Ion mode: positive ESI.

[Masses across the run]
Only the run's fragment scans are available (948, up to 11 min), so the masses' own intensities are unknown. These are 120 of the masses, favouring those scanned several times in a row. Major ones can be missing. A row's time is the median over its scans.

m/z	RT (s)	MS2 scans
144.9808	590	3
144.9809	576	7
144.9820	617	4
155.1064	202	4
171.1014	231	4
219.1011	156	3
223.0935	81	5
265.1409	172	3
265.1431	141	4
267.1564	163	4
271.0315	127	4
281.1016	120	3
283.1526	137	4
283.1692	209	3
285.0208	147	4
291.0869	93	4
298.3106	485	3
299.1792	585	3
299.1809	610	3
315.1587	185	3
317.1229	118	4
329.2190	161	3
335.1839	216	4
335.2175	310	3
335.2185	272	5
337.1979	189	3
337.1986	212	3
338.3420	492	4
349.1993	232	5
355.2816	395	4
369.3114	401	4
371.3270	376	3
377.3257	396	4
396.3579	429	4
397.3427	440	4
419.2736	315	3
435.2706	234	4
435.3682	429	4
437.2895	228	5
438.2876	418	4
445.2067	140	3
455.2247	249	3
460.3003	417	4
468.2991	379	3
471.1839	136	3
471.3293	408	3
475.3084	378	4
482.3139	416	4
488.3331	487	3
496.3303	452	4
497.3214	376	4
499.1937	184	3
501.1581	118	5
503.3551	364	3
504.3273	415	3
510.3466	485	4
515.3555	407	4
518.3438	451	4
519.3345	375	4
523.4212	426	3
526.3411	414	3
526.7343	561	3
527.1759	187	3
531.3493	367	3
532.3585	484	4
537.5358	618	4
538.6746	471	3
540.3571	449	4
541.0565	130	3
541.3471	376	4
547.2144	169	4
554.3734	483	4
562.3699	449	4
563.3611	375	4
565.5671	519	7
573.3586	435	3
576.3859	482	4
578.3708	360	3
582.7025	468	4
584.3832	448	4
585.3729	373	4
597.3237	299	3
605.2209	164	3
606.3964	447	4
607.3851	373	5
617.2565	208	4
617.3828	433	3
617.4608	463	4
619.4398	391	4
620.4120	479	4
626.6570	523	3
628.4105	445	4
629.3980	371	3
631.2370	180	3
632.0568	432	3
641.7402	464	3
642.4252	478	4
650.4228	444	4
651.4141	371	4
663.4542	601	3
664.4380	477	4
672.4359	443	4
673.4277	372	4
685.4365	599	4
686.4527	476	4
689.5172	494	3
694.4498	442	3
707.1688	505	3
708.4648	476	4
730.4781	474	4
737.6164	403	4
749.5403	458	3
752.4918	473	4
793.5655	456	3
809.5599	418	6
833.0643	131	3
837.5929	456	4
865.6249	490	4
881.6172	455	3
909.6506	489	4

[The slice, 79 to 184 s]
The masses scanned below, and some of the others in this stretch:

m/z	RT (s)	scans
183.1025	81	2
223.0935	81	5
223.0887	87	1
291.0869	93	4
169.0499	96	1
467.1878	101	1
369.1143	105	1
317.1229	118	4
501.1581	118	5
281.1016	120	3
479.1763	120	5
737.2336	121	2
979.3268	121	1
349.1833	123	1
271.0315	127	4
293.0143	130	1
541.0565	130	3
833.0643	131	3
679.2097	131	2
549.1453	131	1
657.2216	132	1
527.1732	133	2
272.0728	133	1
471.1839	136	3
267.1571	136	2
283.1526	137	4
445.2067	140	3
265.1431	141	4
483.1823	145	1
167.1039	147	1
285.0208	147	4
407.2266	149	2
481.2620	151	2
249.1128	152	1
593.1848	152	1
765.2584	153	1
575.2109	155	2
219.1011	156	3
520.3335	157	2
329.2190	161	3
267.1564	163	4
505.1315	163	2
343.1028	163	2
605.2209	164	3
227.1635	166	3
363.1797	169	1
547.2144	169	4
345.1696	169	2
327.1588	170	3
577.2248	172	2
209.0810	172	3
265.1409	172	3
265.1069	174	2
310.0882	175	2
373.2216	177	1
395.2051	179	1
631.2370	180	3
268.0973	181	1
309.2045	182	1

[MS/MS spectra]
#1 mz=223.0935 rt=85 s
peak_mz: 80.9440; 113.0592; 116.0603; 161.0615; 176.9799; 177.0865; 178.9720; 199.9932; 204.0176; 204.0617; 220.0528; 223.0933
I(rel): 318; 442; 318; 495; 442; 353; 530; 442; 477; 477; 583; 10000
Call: Tentative composition C10H16NaO4+. A better scan would help confirm this.

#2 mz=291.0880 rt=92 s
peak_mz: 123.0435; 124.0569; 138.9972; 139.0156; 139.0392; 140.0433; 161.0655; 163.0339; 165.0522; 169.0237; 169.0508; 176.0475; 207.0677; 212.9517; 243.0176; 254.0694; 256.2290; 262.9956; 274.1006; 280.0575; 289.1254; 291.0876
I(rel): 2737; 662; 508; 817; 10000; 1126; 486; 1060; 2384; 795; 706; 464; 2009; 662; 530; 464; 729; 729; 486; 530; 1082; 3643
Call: Low-mass fragments fit 139.0392 C7H7O3+.

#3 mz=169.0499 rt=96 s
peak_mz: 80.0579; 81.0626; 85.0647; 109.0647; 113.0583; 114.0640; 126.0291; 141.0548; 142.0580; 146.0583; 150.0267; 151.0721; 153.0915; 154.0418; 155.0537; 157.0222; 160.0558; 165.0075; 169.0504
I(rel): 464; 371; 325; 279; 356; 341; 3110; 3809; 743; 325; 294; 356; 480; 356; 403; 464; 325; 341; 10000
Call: Composition C8H9O4+; not identified further. A better scan would help confirm this.

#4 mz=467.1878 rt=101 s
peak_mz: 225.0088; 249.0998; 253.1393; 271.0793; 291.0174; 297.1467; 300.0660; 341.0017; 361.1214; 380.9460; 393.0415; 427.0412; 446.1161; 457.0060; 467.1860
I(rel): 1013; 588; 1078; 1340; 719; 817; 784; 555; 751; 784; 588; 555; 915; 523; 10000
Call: Tentative composition C21H32NaO10+. This ion alone may not settle the call.

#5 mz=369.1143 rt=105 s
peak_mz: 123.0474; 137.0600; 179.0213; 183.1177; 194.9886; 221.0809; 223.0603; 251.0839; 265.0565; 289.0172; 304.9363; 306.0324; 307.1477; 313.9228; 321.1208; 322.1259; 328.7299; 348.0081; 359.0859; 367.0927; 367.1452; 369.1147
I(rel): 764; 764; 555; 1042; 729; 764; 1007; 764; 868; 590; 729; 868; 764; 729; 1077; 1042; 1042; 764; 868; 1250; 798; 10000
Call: Tentative composition C15H22NaO9+. A better scan would help confirm this.

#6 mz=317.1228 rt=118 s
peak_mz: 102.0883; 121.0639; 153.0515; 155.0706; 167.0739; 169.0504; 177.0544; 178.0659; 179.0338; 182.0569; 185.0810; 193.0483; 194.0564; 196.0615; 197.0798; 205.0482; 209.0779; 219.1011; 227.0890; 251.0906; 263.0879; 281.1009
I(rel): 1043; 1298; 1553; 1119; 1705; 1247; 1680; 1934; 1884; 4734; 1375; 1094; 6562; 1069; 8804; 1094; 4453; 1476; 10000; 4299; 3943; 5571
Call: Composition C14H21O8+; not identified further. Possibly formed in the source.
Annotated peaks: 281.1009: C14H17O6+ (2 H2O lost) | 251.0906: C13H15O5+ | 219.1011: C13H15O3+ | 197.0798: C10H13O4+ | 194.0564: C10H10O4+• | 185.0810: C9H13O4+ | 182.0569: C9H10O4+• | 155.0706: C8H11O3+ | 121.0639: C8H9O+

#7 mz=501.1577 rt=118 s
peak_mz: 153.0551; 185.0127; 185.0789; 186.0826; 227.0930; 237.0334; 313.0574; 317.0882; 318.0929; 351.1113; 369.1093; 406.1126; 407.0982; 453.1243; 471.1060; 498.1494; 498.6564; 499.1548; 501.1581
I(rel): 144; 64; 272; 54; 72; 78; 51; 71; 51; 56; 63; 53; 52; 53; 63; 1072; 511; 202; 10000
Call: Tentative composition C20H30NaO13+.

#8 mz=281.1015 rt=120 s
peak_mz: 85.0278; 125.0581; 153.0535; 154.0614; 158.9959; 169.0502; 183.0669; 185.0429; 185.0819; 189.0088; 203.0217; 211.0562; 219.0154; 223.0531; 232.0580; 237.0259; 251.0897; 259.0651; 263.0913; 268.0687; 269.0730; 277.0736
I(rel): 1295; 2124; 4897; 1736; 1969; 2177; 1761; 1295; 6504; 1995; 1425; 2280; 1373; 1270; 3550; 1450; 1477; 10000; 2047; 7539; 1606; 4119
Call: Composition C14H17O6+; not identified further. A better scan would help confirm this. Much of the strong signal is not assigned to this ion.

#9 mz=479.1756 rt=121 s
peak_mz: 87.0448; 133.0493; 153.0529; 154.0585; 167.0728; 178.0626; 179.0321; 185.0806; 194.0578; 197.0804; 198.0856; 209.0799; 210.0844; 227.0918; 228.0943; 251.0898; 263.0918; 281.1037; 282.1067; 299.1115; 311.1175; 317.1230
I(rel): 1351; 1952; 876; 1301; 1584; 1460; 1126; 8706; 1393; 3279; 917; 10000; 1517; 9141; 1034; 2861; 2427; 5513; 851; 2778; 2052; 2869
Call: [M+H]+ of C20H30O13. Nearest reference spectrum Kelampayoside A, COc1cc(OC2OC(COC3OCC(O)(CO)C3O)C(O)C(O)C2O)cc(OC)c1OC; the fit is partial, so an isomer is as likely. Could also be 2-[(3,4,5-trihydroxyoxan-2-yl)oxymethyl]-6-(3,4,5-trimethoxyphenoxy)oxane-3,4,5-triol (COc1cc(OC2OC(COC3OCC(O)C(O)C3O)C(O)C(O)C2O)cc(OC)c1OC).
Annotated peaks: 299.1115: C14H19O7+ | 263.0918: C14H15O5+ | 251.0898: C13H15O5+ | 227.0918: C11H15O5+ | 209.0799: C11H13O4+ | 197.0804: C10H13O4+ | 194.0578: C10H10O4+• | 185.0806: C9H13O4+ | 178.0626: C10H10O3+• | 133.0493: C5H9O4+ | 87.0448: C4H7O2+

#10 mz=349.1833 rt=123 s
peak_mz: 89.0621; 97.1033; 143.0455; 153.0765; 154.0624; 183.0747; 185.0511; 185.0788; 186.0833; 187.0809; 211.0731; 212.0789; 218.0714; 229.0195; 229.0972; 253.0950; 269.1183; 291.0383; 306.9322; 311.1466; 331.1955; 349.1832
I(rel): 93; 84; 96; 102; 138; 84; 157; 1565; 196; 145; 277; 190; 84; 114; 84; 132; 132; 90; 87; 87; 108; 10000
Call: [M+Na]+ of C14H30O8; best candidate, uncertain: heptaethylene glycol, OCCOCCOCCOCCOCCOCCOCCO. This ion alone may not settle the call.
Annotated peaks: 349.1832: C14H30NaO8+ (precursor) | 185.0788: C7H14NaO4+

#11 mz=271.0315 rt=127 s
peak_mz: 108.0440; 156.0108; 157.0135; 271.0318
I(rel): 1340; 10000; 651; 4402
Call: [M+H]+, C9H10N4O2S2, Cc1nnc(NS(=O)(=O)c2ccc(N)cc2)s1, sulfamethizole [level 2].
Annotated peaks: 271.0318: C9H11N4O2S2+ (precursor) | 156.0108: C6H6NO2S+ | 108.0440: C6H6NO+

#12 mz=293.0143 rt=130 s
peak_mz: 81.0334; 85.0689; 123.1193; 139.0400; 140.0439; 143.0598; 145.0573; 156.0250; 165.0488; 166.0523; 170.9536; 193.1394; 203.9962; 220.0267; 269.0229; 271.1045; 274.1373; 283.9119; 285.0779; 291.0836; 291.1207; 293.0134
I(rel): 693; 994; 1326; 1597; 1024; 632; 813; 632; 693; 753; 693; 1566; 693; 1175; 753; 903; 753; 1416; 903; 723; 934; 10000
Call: Elutes with scan 11, and together they fit one molecule, C9H10N4O2S2, as [M+H]+ there and [M+Na]+ here. That would make the ion C9H10N4NaO2S2+.

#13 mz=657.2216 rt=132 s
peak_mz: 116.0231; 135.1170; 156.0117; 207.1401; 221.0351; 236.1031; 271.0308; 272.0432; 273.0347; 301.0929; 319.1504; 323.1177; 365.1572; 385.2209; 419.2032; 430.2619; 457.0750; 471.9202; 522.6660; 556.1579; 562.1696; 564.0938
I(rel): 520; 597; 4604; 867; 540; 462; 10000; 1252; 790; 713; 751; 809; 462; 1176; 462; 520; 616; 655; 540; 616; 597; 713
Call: Tentative composition C32H38FN4O6S2+.
Annotated peaks: 556.1579: C27H30N3O6S2+ | 207.1401: C10H23O2S+
Structure candidates for C32H37FN4O6S2 [M+H]+, most likely first: CCCCN(CCCC)S(=O)(=O)c1ccc(C(=O)N(N=Cc2cc(OC)c(OC)c(OC)c2)c2nc3ccc(F)cc3s2)cc1: 0.09 | COc1cc(C=NN(C(=O)c2ccc(S(=O)(=O)N(CC(C)C)CC(C)C)cc2)c2nc3ccc(F)cc3s2)cc(OC)c1OC: 0.07 | not listed: 0.84

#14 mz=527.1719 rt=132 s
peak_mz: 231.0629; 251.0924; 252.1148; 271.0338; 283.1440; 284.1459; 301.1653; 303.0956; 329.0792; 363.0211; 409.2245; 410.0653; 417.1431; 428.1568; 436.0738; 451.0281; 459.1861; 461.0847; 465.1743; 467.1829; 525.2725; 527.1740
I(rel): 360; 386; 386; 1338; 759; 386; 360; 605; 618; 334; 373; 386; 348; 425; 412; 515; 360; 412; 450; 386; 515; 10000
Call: Tentative composition C22H32NaO13+. A better scan would help confirm this.

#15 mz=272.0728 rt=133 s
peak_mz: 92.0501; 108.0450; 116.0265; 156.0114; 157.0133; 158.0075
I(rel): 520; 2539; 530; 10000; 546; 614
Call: Low-mass fragments fit 108.0450 C6H6NO+. Ranked ion formulas (unconfirmed): C15H14NO2S+, score 0.10.

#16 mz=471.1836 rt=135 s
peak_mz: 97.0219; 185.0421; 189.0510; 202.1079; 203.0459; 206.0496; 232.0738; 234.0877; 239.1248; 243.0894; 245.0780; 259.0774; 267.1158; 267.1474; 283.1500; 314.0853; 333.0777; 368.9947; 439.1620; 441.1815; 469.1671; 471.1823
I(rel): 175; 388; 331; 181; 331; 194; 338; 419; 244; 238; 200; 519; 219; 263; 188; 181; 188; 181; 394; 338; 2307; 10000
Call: Tentative composition C20H32NaO11+. This ion alone may not settle the call.

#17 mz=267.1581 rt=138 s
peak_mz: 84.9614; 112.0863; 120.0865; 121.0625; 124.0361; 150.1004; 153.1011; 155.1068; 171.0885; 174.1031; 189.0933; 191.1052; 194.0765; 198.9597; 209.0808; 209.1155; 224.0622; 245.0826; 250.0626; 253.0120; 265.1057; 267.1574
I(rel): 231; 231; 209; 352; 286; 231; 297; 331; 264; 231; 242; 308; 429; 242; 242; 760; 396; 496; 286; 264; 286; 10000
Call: Tentative composition C15H23O4+. A better scan would help confirm this.

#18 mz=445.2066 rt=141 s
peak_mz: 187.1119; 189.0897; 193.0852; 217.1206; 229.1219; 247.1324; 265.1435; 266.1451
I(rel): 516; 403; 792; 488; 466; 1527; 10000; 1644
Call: [M+H]+ of C21H32O10; a weak lead is dihydrophaseic acid 4-O-glucoside, CC(C=CC1(O)C2(C)COC1(C)CC(OC1OC(CO)C(O)C(O)C1O)C2)=CC(=O)O or something close to it. Class: Prenol lipids.
Annotated peaks: 265.1435: C15H21O4+ | 247.1324: C15H19O3+ | 229.1219: C15H17O2+ | 193.0852: C11H13O3+ | 187.1119: C13H15O+

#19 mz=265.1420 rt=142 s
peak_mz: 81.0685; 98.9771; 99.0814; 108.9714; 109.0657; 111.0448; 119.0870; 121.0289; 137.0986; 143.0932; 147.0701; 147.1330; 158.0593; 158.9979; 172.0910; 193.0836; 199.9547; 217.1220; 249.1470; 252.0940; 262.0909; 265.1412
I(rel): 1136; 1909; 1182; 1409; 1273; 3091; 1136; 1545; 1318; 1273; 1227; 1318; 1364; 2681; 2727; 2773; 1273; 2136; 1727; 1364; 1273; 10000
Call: Unknown.

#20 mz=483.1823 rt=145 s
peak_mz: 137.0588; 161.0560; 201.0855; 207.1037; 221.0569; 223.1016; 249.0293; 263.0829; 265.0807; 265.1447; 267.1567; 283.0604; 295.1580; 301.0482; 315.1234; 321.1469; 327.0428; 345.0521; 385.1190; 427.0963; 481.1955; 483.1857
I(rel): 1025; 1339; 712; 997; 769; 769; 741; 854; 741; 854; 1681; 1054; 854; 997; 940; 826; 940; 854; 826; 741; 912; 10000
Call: Tentative composition C21H32NaO11+. This ion alone may not settle the call.

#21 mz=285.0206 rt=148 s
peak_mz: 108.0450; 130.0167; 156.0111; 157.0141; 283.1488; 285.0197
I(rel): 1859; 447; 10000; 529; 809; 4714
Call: [M+H]+ of C10H9ClN4O2S; best candidate, uncertain: Sulfachloropyridazine, Nc1ccc(S(=O)(=O)Nc2ccc(Cl)nn2)cc1. Class: Benzene and substituted derivatives. A better scan would help confirm this.
Annotated peaks: 285.0197: C10H10ClN4O2S+ (precursor) | 156.0111: C6H6NO2S+ | 130.0167: C4H5ClN3+ | 108.0450: C6H6NO+
Structure candidates for C10H9ClN4O2S [M+H]+, most likely first: Sulfachloropyridazine, Nc1ccc(S(=O)(=O)Nc2ccc(Cl)nn2)cc1: 0.54 | Sulfaclozine, Nc1ccc(S(=O)(=O)Nc2cncc(Cl)n2)cc1: 0.33 | sulfachlorpyrazine, Nc1ccc(S(=O)(=O)Nc2cnc(Cl)cn2)cc1: 0.03 | not listed: 0.10

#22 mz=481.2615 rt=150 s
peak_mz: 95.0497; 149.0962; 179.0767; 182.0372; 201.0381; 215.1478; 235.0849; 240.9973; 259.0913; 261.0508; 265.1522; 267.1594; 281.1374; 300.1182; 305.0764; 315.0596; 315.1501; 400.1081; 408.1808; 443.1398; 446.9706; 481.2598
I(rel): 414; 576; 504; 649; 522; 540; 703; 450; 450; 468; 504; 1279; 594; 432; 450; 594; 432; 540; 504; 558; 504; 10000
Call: Composition C20H42NaO11+; not identified further. This ion alone may not settle the call.

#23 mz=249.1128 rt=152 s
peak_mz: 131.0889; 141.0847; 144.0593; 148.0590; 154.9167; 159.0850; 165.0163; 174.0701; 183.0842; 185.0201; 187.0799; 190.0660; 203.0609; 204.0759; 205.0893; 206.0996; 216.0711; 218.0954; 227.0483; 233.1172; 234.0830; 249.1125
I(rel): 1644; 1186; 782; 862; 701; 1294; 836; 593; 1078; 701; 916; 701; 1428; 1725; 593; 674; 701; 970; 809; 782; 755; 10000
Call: Composition C14H17O4+; not identified further. A better scan would help confirm this.

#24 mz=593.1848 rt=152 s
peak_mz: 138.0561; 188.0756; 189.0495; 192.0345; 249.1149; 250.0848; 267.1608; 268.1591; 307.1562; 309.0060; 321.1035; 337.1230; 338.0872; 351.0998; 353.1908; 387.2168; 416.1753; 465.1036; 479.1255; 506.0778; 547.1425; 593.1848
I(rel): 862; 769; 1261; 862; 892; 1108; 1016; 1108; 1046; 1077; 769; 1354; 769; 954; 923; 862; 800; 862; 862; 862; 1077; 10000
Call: Composition C26H34NaO14+; not identified further. This ion alone may not settle the call.

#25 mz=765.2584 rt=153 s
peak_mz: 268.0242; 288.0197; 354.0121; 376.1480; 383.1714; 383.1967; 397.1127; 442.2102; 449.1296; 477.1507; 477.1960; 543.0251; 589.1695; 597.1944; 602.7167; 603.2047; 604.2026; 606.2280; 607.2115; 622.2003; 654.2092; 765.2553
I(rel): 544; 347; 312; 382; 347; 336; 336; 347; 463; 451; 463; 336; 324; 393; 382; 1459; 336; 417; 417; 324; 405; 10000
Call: Likely Eleutheroside E, COc1cc(C2OCC3C(c4cc(OC)c(OC5OC(CO)C(O)C(O)C5O)c(OC)c4)OCC23)cc(OC)c1OC1OC(CO)C(O)C(O)C1O or a close isomer (C34H46O18, [M+Na]+).
Annotated peaks: 765.2553: C34H46NaO18+ (precursor) | 654.2092: C28H39NaO16+• | 603.2047: C28H36NaO13+ | 477.1960: C21H33O12+ | 477.1507: C25H26NaO8+ | 449.1296: C18H25O13+ | 442.2102: C27H31NaO4+• | 397.1127: C18H21O10+ | 383.1967: C25H28NaO2+ | 376.1480: C18H25NaO7+•

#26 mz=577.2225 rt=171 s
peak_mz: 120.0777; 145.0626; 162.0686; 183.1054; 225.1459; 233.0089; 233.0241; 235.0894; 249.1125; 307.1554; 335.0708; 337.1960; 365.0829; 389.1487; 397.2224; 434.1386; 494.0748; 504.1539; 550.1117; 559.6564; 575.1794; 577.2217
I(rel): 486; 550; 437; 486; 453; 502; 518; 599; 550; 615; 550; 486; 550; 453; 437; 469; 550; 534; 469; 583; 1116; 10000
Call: Tentative composition C27H38NaO12+. A better scan would help confirm this.

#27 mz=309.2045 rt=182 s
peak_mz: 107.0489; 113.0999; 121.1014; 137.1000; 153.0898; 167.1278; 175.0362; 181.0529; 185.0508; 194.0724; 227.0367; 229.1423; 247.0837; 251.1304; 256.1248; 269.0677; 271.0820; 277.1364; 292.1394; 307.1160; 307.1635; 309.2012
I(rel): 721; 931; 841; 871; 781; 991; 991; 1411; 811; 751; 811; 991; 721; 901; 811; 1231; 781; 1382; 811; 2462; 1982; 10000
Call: Low-mass fragments fit 121.1014 C9H13+, 107.0489 C7H7O+.

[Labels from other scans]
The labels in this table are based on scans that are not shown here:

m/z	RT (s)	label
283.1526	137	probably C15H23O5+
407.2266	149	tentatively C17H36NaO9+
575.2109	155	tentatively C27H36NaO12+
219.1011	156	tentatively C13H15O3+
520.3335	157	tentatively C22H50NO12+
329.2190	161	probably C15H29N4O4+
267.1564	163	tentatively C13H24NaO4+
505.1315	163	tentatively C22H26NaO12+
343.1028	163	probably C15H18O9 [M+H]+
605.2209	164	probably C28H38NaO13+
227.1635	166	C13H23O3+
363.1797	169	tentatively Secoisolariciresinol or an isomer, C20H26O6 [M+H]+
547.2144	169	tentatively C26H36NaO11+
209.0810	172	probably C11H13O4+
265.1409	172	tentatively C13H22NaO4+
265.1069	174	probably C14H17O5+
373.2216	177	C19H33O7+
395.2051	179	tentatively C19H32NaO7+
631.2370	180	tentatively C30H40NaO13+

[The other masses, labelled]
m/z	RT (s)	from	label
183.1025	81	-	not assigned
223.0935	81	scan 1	tentatively C10H16NaO4+
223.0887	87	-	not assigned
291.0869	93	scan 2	not assigned
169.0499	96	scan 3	probably C8H9O4+
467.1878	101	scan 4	tentatively C21H32NaO10+
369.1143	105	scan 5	tentatively C15H22NaO9+
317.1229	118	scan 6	C14H21O8+
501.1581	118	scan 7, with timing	probably [M+Na]+ of the molecule that gives 479.1763 (tentatively Kelampayoside A or an isomer)
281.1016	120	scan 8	probably C14H17O6+ (the spectrum may be mixed)
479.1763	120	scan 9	tentatively Kelampayoside A or an isomer, C20H30O13 [M+H]+
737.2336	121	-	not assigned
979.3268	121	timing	probably [2M+Na]+ of the molecule that gives 479.1763 (tentatively Kelampayoside A or an isomer)
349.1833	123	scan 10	tentatively heptaethylene glycol, C14H30O8 [M+Na]+, usually a lab contaminant
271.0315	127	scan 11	putatively sulfamethizole, C9H10N4O2S2 [M+H]+, often an added standard
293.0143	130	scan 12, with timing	probably [M+Na]+ of the molecule that gives 271.0315 (putatively sulfamethizole), often an added standard
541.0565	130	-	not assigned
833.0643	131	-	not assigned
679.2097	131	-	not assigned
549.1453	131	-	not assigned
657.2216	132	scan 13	tentatively C32H38FN4O6S2+
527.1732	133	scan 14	tentatively C22H32NaO13+
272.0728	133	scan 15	not assigned
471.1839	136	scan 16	tentatively C20H32NaO11+
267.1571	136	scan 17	tentatively C15H23O4+
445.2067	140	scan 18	tentatively dihydrophaseic acid 4-O-glucoside or an isomer, C21H32O10 [M+H]+
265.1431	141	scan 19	not assigned
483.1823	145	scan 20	tentatively C21H32NaO11+
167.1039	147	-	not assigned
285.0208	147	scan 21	tentatively Sulfachloropyridazine, C10H9ClN4O2S [M+H]+, often an added standard
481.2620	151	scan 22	probably C20H42NaO11+
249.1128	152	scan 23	probably C14H17O4+
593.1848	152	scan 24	probably C26H34NaO14+
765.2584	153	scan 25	likely Eleutheroside E or an isomer, C34H46O18 [M+Na]+
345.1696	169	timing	probably [M+H-H2O]+ of the molecule that gives 363.1797 (tentatively Secoisolariciresinol or an isomer)
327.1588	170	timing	probably [M+H-2H2O]+ of the molecule that gives 363.1797 (tentatively Secoisolariciresinol or an isomer)
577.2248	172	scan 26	tentatively C27H38NaO12+
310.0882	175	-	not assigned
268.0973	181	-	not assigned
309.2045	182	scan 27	not assigned

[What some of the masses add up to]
- At 120 s, 3 masses probably come from one molecule, tentatively Kelampayoside A or an isomer (C20H30O13): 479.1763 [M+H]+, 501.1581 [M+Na]+ and 979.3268 [2M+Na]+.
- At 127 s, 2 masses probably come from one molecule, putatively sulfamethizole (C9H10N4O2S2), often an added standard: 271.0315 [M+H]+ and 293.0143 [M+Na]+.
- At 169 s, 3 masses probably come from one molecule, tentatively Secoisolariciresinol or an isomer (C20H26O6): 363.1797 [M+H]+, 345.1696 [M+H-H2O]+ and 327.1588 [M+H-2H2O]+.